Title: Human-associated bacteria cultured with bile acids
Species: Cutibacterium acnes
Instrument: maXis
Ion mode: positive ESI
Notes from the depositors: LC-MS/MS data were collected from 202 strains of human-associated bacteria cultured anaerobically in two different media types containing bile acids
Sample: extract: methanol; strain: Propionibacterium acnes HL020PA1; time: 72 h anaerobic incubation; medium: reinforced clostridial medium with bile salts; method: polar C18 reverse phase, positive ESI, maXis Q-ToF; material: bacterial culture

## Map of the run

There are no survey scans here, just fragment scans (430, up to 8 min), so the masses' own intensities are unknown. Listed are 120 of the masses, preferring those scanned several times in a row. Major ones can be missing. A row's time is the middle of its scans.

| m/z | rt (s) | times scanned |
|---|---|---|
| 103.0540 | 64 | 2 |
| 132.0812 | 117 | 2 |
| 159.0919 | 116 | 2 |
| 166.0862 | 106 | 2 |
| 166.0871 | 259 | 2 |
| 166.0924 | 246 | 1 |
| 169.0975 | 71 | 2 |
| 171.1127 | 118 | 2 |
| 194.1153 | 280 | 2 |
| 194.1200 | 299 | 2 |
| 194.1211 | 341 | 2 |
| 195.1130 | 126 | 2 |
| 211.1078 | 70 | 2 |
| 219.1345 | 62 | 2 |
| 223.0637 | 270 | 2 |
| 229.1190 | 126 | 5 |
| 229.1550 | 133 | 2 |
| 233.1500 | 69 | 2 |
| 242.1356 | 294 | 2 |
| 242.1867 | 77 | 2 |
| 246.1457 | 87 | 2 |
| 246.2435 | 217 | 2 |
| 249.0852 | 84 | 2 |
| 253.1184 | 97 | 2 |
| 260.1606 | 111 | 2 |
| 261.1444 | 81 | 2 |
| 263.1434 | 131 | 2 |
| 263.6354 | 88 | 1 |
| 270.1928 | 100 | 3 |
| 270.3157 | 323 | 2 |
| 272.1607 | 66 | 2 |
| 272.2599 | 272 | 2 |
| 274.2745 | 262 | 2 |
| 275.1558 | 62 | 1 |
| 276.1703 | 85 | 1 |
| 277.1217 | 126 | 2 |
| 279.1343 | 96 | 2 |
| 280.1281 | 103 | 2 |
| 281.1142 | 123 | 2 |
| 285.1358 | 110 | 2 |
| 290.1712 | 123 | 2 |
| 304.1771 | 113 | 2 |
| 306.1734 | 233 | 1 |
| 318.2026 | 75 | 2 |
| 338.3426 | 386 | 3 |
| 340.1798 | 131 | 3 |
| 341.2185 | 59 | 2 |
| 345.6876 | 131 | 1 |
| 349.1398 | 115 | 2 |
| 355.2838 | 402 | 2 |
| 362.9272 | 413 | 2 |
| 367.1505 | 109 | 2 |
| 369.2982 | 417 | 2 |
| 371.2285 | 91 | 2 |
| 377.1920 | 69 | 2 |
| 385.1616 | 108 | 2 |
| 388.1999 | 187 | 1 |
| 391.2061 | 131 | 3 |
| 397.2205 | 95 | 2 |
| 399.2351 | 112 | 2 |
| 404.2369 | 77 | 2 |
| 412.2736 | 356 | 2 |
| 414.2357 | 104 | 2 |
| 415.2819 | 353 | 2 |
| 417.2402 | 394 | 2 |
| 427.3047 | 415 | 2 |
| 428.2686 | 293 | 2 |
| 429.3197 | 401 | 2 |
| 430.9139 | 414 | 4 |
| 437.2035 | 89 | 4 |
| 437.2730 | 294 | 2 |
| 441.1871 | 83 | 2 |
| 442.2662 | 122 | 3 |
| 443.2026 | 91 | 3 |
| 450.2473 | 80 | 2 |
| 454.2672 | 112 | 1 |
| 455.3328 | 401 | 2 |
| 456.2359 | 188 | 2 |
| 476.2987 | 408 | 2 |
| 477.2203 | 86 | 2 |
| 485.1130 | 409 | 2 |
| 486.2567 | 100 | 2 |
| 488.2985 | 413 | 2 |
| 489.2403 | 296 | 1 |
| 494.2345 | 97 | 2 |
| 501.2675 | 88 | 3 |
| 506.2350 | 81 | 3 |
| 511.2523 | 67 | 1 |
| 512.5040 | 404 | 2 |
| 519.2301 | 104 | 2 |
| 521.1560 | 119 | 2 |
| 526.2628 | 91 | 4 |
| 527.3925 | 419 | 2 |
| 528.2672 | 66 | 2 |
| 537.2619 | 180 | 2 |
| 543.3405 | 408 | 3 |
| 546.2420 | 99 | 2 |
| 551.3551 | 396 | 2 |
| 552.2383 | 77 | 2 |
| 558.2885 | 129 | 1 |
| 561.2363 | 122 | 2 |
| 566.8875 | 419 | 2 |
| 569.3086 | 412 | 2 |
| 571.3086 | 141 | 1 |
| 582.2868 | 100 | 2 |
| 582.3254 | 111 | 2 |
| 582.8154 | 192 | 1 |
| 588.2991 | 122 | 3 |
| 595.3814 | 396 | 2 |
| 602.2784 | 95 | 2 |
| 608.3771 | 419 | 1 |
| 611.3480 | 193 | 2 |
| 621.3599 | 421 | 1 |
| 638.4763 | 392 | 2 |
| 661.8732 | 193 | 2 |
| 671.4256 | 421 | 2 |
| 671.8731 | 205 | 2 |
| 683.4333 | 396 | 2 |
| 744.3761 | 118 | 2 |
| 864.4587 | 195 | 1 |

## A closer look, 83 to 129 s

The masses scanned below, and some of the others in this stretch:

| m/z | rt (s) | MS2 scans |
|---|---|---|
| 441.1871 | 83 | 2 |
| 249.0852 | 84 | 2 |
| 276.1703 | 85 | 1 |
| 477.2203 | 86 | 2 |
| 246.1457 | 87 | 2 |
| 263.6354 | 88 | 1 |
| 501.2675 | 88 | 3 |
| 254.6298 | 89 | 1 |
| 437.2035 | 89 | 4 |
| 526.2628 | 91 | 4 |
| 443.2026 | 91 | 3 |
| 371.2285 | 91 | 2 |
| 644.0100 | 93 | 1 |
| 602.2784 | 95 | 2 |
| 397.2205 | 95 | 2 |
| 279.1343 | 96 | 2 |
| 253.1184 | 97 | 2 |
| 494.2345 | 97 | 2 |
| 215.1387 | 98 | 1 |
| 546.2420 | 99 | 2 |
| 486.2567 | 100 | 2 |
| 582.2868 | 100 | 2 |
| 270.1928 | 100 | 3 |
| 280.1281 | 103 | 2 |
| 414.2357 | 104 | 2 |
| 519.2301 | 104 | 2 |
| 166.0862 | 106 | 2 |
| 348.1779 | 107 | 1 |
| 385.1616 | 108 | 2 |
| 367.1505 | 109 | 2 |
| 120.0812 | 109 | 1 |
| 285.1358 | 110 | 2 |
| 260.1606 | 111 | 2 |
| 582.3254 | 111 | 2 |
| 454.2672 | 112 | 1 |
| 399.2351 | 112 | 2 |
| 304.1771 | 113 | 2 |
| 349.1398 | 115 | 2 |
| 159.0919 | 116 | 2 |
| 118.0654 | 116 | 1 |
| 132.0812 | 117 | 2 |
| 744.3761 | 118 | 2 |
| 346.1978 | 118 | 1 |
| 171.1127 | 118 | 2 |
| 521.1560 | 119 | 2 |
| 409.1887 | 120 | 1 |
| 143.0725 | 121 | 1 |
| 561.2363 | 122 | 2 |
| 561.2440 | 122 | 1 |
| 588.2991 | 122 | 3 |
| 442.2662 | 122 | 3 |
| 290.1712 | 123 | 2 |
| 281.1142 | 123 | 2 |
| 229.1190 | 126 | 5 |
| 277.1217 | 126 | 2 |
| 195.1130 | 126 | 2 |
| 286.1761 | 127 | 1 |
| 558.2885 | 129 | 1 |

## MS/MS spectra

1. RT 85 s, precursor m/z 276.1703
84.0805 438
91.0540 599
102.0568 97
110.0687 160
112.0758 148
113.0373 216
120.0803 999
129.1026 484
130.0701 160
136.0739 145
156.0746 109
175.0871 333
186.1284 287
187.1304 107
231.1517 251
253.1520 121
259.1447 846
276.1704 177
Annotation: Composition C15H22N3O2+; not identified further.
Structure candidates for C15H21N3O2 [M+H]+, most likely first:
3-(4-aminobutyl)-6-benzylpiperazine-2,5-dione, NCCCCC1NC(=O)C(Cc2ccccc2)NC1=O 0.41
not listed 0.59
Peaks:
84.0805 C5H10N+
91.0540 C7H7+
112.0758 C6H10NO+
120.0803 C8H10N+
129.1026 C6H13N2O+
175.0871 C10H11N2O+
186.1284 C13H16N+ (loss of C2H6N2O2)
259.1447 C15H19N2O2+ (loss of NH3)
276.1704 C15H22N3O2+ (precursor)

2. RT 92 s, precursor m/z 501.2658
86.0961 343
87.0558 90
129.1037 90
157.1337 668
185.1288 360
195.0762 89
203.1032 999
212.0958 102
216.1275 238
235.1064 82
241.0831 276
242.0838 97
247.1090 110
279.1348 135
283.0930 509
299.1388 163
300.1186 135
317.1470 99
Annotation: C21H37N6O8+; most likely C21H36N6O8 as [M+H]+. No structure assigned.
Peaks:
86.0961 C5H12N+
87.0558 C3H7N2O+
157.1337 C8H17N2O+
185.1288 C9H17N2O2+
195.0762 C9H11N2O3+
247.1090 C13H15N2O3+
279.1348 C14H19N2O4+
283.0930 C12H15N2O6+
300.1186 C12H18N3O6+

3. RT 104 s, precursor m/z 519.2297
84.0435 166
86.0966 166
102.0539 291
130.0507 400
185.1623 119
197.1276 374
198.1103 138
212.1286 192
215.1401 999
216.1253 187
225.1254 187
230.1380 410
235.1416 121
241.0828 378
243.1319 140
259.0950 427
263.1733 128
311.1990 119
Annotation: C21H35N4O11+; most likely C21H34N4O11 as [M+H]+. No structure assigned.
Structure candidates for C21H34N4O11 [M+H]+, most likely first:
CC(C)CC(NC(=O)C(N)CCC(=O)O)C(=O)NC(CCC(=O)O)C(=O)NC(CCC(=O)O)C(=O)O (in silico) 0.09
CCC(C)C(NC(=O)C(N)CCC(=O)O)C(=O)NC(CCC(=O)O)C(=O)NC(CCC(=O)O)C(=O)O (in silico) 0.04
not listed 0.87
Peaks:
84.0435 C4H6NO+
86.0966 C5H12N+
130.0507 C5H8NO3+
197.1276 C10H17N2O2+
198.1103 C8H14N4O2+•
212.1286 C11H18NO3+
215.1401 C10H19N2O3+
216.1253 C13H16N2O+•
225.1254 C14H15N3+•
230.1380 C11H20NO4+
241.0828 C10H13N2O5+
311.1990 C19H25N3O+•

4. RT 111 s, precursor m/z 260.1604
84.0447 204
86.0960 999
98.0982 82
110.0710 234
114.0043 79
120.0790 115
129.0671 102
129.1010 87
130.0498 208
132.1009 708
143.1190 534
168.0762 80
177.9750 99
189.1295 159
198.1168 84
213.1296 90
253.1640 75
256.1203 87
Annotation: C11H22N3O4+; most likely C11H21N3O4 as [M+H]+. No structure assigned.
Structure candidates for C11H21N3O4 [M+H]+, most likely first:
Gly-Ala-Ile, CCC(C)C(NC(=O)C(C)NC(=O)CN)C(=O)O 0.06
Ala-Gly-Ile, CCC(C)C(NC(=O)CNC(=O)C(C)N)C(=O)O 0.06
Ala-Gly-Leu, CC(C)CC(NC(=O)CNC(=O)C(C)N)C(=O)O 0.03
not listed 0.85
Peaks:
84.0447 C4H6NO+
86.0960 C5H12N+
110.0710 C5H8N3+
130.0498 C5H8NO3+

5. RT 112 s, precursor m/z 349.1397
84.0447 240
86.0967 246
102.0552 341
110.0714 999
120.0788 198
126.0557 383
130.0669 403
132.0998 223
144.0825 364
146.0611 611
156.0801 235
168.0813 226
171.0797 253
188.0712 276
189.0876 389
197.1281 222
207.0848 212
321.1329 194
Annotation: Composition C17H21N2O6+; not identified further. A better scan would help confirm this.

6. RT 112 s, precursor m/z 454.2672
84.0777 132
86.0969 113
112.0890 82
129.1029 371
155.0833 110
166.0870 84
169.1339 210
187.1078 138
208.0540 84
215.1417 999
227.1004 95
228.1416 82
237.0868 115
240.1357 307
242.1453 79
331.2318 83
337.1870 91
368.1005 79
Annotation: C21H36N5O6+; most likely C21H35N5O6 as [M+H]+. No structure assigned. A better scan would help confirm this.
Structure candidates for C21H35N5O6 [M+H]+, most likely first:
CC(C)C(NC(=O)C1CCCN1C(=O)C(CCCCN)NC(=O)C1CCC(=O)N1)C(=O)O (in silico) 0.18
not listed 0.82
Peaks:
86.0969 C5H12N+
129.1029 C6H13N2O+
166.0870 C9H12NO2+
169.1339 C9H17N2O+
187.1078 C8H15N2O3+
237.0868 C11H13N2O4+
242.1453 C6H20N5O5+
337.1870 C16H25N4O4+

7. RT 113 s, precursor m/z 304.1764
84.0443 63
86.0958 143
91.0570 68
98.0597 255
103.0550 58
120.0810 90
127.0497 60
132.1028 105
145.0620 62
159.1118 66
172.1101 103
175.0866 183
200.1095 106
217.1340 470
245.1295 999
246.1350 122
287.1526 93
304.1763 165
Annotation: [M+H]+ of C15H21N5O2; probably N=C(N)NCCCC1NC(=O)C(Cc2ccccc2)NC1=O or a near isomer.
Peaks:
84.0443 C4H6NO+
86.0958 C5H12N+
98.0597 C5H8NO+
103.0550 C8H7+
120.0810 C8H10N+
127.0497 C5H7N2O2+
132.1028 C6H14NO2+
175.0866 C10H11N2O+
217.1340 C13H17N2O+ (loss of C2H5N3O)
245.1295 C14H17N2O2+ (loss of CH5N3)
304.1763 C15H22N5O2+ (precursor)

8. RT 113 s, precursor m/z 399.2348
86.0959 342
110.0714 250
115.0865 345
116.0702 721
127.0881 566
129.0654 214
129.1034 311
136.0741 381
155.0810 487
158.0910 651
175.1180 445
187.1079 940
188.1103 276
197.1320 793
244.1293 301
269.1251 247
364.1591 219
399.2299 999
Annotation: Small ions: 129.0654 C5H9N2O2+, 116.0702 C5H10NO2+, 115.0865 C5H11N2O+, 86.0959 C5H12N+. Tentative formulas, best first: C17H31N6O5+, score 0.28.

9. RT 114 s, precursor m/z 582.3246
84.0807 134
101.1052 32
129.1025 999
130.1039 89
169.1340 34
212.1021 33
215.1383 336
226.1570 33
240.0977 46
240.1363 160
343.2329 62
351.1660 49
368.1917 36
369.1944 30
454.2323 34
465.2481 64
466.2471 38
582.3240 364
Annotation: C26H44N7O8+; most likely C26H43N7O8 as [M+H]+. No structure assigned.
Peaks:
84.0807 C5H10N+
129.1025 C6H13N2O+
215.1383 C10H19N2O3+
240.0977 C10H14N3O4+
343.2329 C16H31N4O4+
351.1660 C16H23N4O5+
582.3240 C26H44N7O8+ (precursor)

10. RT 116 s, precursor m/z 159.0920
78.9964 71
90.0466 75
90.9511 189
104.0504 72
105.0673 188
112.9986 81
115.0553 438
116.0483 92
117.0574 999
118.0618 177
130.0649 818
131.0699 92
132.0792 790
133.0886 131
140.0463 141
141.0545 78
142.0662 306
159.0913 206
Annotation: Composition C10H11N2+; not identified further. A better scan would help confirm this.

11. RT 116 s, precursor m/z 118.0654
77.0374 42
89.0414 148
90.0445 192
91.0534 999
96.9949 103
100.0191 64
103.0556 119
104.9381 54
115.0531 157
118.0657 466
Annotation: Composition C8H8N+; not identified further. A better scan would help confirm this.
Peaks:
91.0534 C7H7+ (loss of HCN)
118.0657 C8H8N+ (precursor)

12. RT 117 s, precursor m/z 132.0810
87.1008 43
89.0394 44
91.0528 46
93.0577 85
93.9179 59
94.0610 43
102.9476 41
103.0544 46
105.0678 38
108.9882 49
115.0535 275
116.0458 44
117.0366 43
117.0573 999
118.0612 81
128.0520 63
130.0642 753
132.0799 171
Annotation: Composition C9H10N+; not identified further. May be an in-source fragment.
Peaks:
89.0394 C7H5+ (loss of C2H5N)
103.0544 C8H7+ (loss of CH3N)
115.0535 C9H7+ (loss of NH3)
117.0573 C8H7N+•
132.0799 C9H10N+ (precursor)

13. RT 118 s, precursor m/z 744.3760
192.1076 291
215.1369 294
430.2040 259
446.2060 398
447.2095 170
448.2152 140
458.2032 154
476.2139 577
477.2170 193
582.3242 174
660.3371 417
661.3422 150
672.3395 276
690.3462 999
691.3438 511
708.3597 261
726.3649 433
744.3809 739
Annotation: Formula only (level 4): C45H53F3NO3P, [M+H]+.
Peaks:
672.3395 C41H49F2NO3P+ (loss of C4H5F)
691.3438 C41H49F3NO3P+•
744.3809 C45H54F3NO3P+ (precursor)

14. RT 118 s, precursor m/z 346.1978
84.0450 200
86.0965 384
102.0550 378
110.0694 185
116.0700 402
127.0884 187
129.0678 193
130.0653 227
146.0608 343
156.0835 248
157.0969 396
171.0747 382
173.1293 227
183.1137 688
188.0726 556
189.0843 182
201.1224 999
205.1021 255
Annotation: C15H28N3O6+; most likely C15H27N3O6 as [M+H]+. No structure assigned. A better scan would help confirm this.
Peaks:
84.0450 C4H6NO+
86.0965 C5H12N+
102.0550 C4H8NO2+
116.0700 C5H10NO2+
130.0653 C9H8N+
146.0608 C9H8NO+
157.0969 C7H13N2O2+
173.1293 C8H17N2O2+
183.1137 C9H15N2O2+
201.1224 C9H17N2O3+

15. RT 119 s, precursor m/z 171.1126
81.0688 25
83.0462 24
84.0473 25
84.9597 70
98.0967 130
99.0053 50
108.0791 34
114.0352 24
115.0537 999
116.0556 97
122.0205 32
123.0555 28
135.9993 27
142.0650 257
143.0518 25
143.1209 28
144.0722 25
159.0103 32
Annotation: Best ion formula, uncertain: C8H15N2O2+. Some main peaks are unassigned, so the spectrum may be mixed.

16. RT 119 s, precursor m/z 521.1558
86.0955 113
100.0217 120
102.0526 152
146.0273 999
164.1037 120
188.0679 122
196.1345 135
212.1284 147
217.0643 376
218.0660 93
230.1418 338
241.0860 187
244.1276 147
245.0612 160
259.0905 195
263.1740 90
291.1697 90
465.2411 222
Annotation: Best ion formula, uncertain: C19H29N4O11S+.
Peaks:
86.0955 C5H12N+
100.0217 C4H6NS+
146.0273 C5H8NO2S+
164.1037 C5H14N3O3+
212.1284 C11H18NO3+
230.1418 C14H18N2O+•
244.1276 C16H20S+•
245.0612 C5H13N2O9+
259.0905 C14H15N2OS+
263.1740 C15H23N2O2+
291.1697 C16H23N2O3+

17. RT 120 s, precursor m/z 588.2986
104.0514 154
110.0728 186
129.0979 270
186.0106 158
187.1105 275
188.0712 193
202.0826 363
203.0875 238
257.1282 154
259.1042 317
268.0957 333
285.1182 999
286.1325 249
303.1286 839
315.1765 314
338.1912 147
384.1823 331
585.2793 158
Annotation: Best ion formula, uncertain: C24H42N7O10+. A better scan would help confirm this.
Peaks:
187.1105 C11H13N3+•
188.0712 C11H10NO2+
257.1282 C15H17N2O2+
259.1042 C9H15N4O5+
286.1325 C19H16N3+
338.1912 C13H28N3O7+

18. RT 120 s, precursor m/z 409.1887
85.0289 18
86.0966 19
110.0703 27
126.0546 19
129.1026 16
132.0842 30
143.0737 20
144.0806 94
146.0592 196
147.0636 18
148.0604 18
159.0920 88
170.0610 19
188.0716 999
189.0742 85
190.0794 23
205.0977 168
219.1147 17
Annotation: Composition C22H25N4O4+; not identified further.
Peaks:
144.0806 C10H10N+
146.0592 C9H8NO+
159.0920 C10H11N2+
188.0716 C11H10NO2+
205.0977 C11H13N2O2+

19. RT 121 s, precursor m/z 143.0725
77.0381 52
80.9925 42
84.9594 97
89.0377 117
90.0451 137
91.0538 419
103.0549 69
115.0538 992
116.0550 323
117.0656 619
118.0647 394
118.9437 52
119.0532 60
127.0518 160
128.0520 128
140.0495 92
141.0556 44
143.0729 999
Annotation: Small ions: 115.0538 C9H7+, 103.0549 C8H7+, 89.0377 C7H5+, 77.0381 C6H5+.

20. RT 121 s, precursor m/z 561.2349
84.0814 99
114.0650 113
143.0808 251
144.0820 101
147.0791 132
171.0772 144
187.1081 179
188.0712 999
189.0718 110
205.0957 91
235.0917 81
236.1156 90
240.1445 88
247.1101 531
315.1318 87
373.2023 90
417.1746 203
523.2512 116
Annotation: [M+NH4]+ of C23H34N3O10P; probably phosphoramidon, CC(C)CC(NP(=O)(O)OC1OC(C)C(O)C(O)C1O)C(=O)NC(Cc1c[nH]c2ccccc12)C(=O)O or a near isomer. A better scan would help confirm this.
Structure candidates for C23H34N3O10P [M+NH4]+, most likely first:
phosphoramidon, CC(C)CC(NP(=O)(O)OC1OC(C)C(O)C(O)C1O)C(=O)NC(Cc1c[nH]c2ccccc12)C(=O)O 0.40
not listed 0.60
Peaks:
84.0814 C5H10N+
143.0808 C6H11N2O2+
187.1081 C8H15N2O3+
188.0712 C11H10NO2+
235.0917 C8H15N2O6+
236.1156 C8H19N3O3P+
240.1445 C9H22NO6+
315.1318 C10H24N2O7P+

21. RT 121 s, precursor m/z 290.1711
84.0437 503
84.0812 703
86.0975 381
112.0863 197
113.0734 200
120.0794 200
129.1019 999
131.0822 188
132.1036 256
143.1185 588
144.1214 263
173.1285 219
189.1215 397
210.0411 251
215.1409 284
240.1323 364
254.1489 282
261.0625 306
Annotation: Best ion formula, uncertain: C12H24N3O5+.

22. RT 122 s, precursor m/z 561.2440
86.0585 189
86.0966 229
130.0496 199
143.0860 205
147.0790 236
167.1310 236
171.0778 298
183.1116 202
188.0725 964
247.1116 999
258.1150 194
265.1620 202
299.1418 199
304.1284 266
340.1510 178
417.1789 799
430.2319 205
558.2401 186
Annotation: Small ions: 143.0860 C11H11+, 130.0496 C5H8NO3+, 86.0966 C5H12N+.

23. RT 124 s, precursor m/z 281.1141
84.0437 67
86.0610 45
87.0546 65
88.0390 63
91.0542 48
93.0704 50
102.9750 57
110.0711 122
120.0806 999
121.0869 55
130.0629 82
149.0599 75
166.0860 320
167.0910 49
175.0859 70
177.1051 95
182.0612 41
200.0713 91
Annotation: [M+H]+ of C13H16N2O5; a weak lead is Asp-Phe, NC(CC(=O)O)C(=O)NC(Cc1ccccc1)C(=O)O or something close to it. Likely class: Carboxylic acids and derivatives.
Peaks:
84.0437 C4H6NO+
86.0610 C4H8NO+
87.0546 C3H7N2O+
88.0390 C3H6NO2+
91.0542 C7H7+
93.0704 C7H9+
120.0806 C8H10N+
149.0599 C9H9O2+
166.0860 C9H12NO2+
175.0859 C10H11N2O+
200.0713 C12H10NO2+

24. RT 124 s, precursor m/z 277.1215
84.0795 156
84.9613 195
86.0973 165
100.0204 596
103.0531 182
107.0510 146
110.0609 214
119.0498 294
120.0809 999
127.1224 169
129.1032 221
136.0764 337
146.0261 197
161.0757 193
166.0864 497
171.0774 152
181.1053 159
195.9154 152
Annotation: Small ions: 129.1032 C6H13N2O+, 127.1224 C7H15N2+, 120.0809 C8H10N+, 110.0609 C6H8NO+, 86.0973 C5H12N+.

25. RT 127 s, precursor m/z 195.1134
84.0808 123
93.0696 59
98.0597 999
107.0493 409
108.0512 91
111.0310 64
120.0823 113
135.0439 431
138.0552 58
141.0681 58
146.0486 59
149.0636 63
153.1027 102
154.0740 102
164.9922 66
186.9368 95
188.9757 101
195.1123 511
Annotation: Composition C10H15N2O2+; not identified further.
Peaks:
84.0808 C5H10N+
93.0696 C7H9+
98.0597 C5H8NO+ (loss of C5H7NO)
107.0493 C7H7O+ (loss of C3H8N2O)
135.0439 C8H7O2+ (loss of C2H8N2)
138.0552 C7H8NO2+ (loss of C3H7N)
153.1027 C8H13N2O+ (loss of C2H2O)
154.0740 C7H10N2O2+•
195.1123 C10H15N2O2+ (precursor)

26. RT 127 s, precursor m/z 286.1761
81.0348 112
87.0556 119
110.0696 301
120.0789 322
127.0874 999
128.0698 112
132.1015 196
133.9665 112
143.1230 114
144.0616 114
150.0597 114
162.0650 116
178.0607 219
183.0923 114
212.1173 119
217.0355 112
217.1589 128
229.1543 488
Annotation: C13H24N3O4+; most likely C13H23N3O4 as [M+H]+. No structure assigned. A better scan would help confirm this.
Peaks:
87.0556 C3H7N2O+
127.0874 C6H11N2O+
128.0698 C6H10NO2+
132.1015 C6H14NO2+
183.0923 C12H11N2+
229.1543 C11H21N2O3+ (loss of C2H3NO)

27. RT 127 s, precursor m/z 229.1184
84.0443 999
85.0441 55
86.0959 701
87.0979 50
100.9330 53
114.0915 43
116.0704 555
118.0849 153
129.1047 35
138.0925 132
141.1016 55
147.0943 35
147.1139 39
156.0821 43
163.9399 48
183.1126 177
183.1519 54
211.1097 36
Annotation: C10H17N2O4+; most likely C10H16N2O4 as [M+H]+. No structure assigned. Likely class: Carboxylic acids and derivatives.
Peaks:
84.0443 C4H6NO+
86.0959 C5H12N+
114.0915 C6H12NO+
116.0704 C5H10NO2+
141.1016 C7H13N2O+ (loss of C3H4O3)
183.1126 C9H15N2O2+ (loss of CH2O2)

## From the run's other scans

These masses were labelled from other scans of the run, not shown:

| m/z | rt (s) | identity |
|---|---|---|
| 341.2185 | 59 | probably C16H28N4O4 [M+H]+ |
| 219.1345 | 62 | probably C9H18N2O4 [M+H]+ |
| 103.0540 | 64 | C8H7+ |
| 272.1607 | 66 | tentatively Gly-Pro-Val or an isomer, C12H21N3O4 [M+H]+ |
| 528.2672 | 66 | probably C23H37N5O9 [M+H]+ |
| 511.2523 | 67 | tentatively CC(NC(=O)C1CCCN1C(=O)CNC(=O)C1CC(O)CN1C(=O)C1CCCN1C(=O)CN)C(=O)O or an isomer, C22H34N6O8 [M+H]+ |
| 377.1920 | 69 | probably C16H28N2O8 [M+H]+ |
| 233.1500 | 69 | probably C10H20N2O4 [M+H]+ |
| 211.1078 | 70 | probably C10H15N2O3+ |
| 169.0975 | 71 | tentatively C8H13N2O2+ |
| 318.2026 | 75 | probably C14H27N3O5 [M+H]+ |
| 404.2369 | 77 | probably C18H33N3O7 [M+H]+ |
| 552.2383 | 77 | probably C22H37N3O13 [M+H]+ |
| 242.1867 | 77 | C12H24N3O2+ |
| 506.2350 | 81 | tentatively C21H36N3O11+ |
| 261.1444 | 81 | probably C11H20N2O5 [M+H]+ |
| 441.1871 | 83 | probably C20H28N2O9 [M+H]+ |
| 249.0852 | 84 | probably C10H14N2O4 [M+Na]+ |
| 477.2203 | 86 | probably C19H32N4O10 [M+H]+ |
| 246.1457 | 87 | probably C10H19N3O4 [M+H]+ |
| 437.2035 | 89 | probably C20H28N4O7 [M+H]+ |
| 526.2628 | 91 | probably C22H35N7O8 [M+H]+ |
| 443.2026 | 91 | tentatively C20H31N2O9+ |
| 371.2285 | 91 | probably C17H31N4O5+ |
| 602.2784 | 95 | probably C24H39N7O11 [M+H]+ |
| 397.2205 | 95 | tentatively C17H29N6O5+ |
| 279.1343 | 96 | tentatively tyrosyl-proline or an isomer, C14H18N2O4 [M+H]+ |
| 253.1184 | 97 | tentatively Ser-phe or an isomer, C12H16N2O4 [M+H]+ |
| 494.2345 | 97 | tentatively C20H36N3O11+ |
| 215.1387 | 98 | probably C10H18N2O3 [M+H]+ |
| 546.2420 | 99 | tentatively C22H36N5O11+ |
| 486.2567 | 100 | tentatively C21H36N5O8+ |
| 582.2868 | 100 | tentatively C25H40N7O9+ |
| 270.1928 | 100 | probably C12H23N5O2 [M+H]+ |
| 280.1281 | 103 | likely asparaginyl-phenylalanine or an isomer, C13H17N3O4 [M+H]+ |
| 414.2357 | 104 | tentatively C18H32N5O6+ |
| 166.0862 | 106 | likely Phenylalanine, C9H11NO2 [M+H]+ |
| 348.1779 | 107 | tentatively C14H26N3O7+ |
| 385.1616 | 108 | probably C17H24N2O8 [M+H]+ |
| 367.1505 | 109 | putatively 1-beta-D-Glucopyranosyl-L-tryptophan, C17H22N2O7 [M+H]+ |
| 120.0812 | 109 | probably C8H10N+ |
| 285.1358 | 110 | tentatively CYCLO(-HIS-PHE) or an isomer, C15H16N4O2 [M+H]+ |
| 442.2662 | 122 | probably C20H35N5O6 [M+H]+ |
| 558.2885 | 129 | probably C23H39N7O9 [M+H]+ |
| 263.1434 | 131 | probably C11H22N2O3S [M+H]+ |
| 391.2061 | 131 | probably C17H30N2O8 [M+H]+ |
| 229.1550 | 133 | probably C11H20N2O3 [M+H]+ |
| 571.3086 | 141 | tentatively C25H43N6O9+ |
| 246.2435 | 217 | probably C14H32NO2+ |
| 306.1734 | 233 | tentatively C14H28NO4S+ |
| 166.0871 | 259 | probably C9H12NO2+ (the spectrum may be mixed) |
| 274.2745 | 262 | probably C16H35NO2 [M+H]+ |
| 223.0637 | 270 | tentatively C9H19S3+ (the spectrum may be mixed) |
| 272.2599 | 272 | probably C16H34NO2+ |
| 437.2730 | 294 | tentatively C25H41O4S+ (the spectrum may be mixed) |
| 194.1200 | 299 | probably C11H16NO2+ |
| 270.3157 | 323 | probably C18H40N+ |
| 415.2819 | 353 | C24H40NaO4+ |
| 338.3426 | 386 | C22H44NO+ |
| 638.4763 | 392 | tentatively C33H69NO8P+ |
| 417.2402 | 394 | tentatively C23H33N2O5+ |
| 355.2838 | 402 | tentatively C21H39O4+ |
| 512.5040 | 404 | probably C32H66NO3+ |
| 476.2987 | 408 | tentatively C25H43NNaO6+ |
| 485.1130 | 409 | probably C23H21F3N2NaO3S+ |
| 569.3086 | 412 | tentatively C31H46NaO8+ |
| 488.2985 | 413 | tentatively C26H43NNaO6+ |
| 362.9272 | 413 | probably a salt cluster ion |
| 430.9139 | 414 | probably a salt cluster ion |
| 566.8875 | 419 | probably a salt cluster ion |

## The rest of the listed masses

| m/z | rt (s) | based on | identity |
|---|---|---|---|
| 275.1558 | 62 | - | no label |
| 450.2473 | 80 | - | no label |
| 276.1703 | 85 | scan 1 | C15H22N3O2+ |
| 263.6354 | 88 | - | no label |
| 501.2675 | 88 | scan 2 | probably C21H36N6O8 [M+H]+ |
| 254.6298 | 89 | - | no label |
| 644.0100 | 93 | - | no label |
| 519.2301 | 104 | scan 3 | probably C21H34N4O11 [M+H]+ |
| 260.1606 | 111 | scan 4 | probably C11H21N3O4 [M+H]+ |
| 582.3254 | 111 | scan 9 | probably C26H43N7O8 [M+H]+ |
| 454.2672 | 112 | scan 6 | probably C21H35N5O6 [M+H]+ |
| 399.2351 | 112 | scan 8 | no label |
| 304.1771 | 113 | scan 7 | likely N=C(N)NCCCC1NC(=O)C(Cc2ccccc2)NC1=O or an isomer, C15H21N5O2 [M+H]+ |
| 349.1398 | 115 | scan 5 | probably C17H21N2O6+ |
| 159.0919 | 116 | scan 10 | probably C10H11N2+ |
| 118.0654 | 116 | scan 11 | probably C8H8N+ |
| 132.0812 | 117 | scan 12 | C9H10N+ |
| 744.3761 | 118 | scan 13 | probably C45H53F3NO3P [M+H]+ |
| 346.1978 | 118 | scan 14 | probably C15H27N3O6 [M+H]+ |
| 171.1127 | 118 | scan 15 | tentatively C8H15N2O2+ (the spectrum may be mixed) |
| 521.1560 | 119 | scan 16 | tentatively C19H29N4O11S+ |
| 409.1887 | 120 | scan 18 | C22H25N4O4+ |
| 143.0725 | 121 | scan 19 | no label |
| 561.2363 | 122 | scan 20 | likely phosphoramidon or an isomer, C23H34N3O10P [M+NH4]+ |
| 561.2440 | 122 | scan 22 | no label |
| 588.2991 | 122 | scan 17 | tentatively C24H42N7O10+ |
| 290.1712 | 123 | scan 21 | tentatively C12H24N3O5+ |
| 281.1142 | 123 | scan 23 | tentatively Asp-Phe or an isomer, C13H16N2O5 [M+H]+ |
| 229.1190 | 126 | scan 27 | probably C10H16N2O4 [M+H]+ |
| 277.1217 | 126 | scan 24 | no label |
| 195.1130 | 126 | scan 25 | C10H15N2O2+ |
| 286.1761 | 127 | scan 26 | probably C13H23N3O4 [M+H]+ |
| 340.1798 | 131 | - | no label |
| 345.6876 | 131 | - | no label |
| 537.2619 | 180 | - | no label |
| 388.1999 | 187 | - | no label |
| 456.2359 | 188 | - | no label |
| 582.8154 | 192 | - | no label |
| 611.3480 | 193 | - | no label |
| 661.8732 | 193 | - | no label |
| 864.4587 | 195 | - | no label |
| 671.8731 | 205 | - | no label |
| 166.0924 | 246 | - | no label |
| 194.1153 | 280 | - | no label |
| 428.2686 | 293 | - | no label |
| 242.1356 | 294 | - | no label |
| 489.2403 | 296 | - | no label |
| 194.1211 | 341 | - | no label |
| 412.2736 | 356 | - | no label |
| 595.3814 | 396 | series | probably a PEG-type polymer or detergent, in a series with steps of C2H4O |
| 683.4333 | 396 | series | probably a PEG-type polymer or detergent, in a series with steps of C2H4O |
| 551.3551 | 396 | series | probably a PEG-type polymer or detergent, in a series with steps of C2H4O |
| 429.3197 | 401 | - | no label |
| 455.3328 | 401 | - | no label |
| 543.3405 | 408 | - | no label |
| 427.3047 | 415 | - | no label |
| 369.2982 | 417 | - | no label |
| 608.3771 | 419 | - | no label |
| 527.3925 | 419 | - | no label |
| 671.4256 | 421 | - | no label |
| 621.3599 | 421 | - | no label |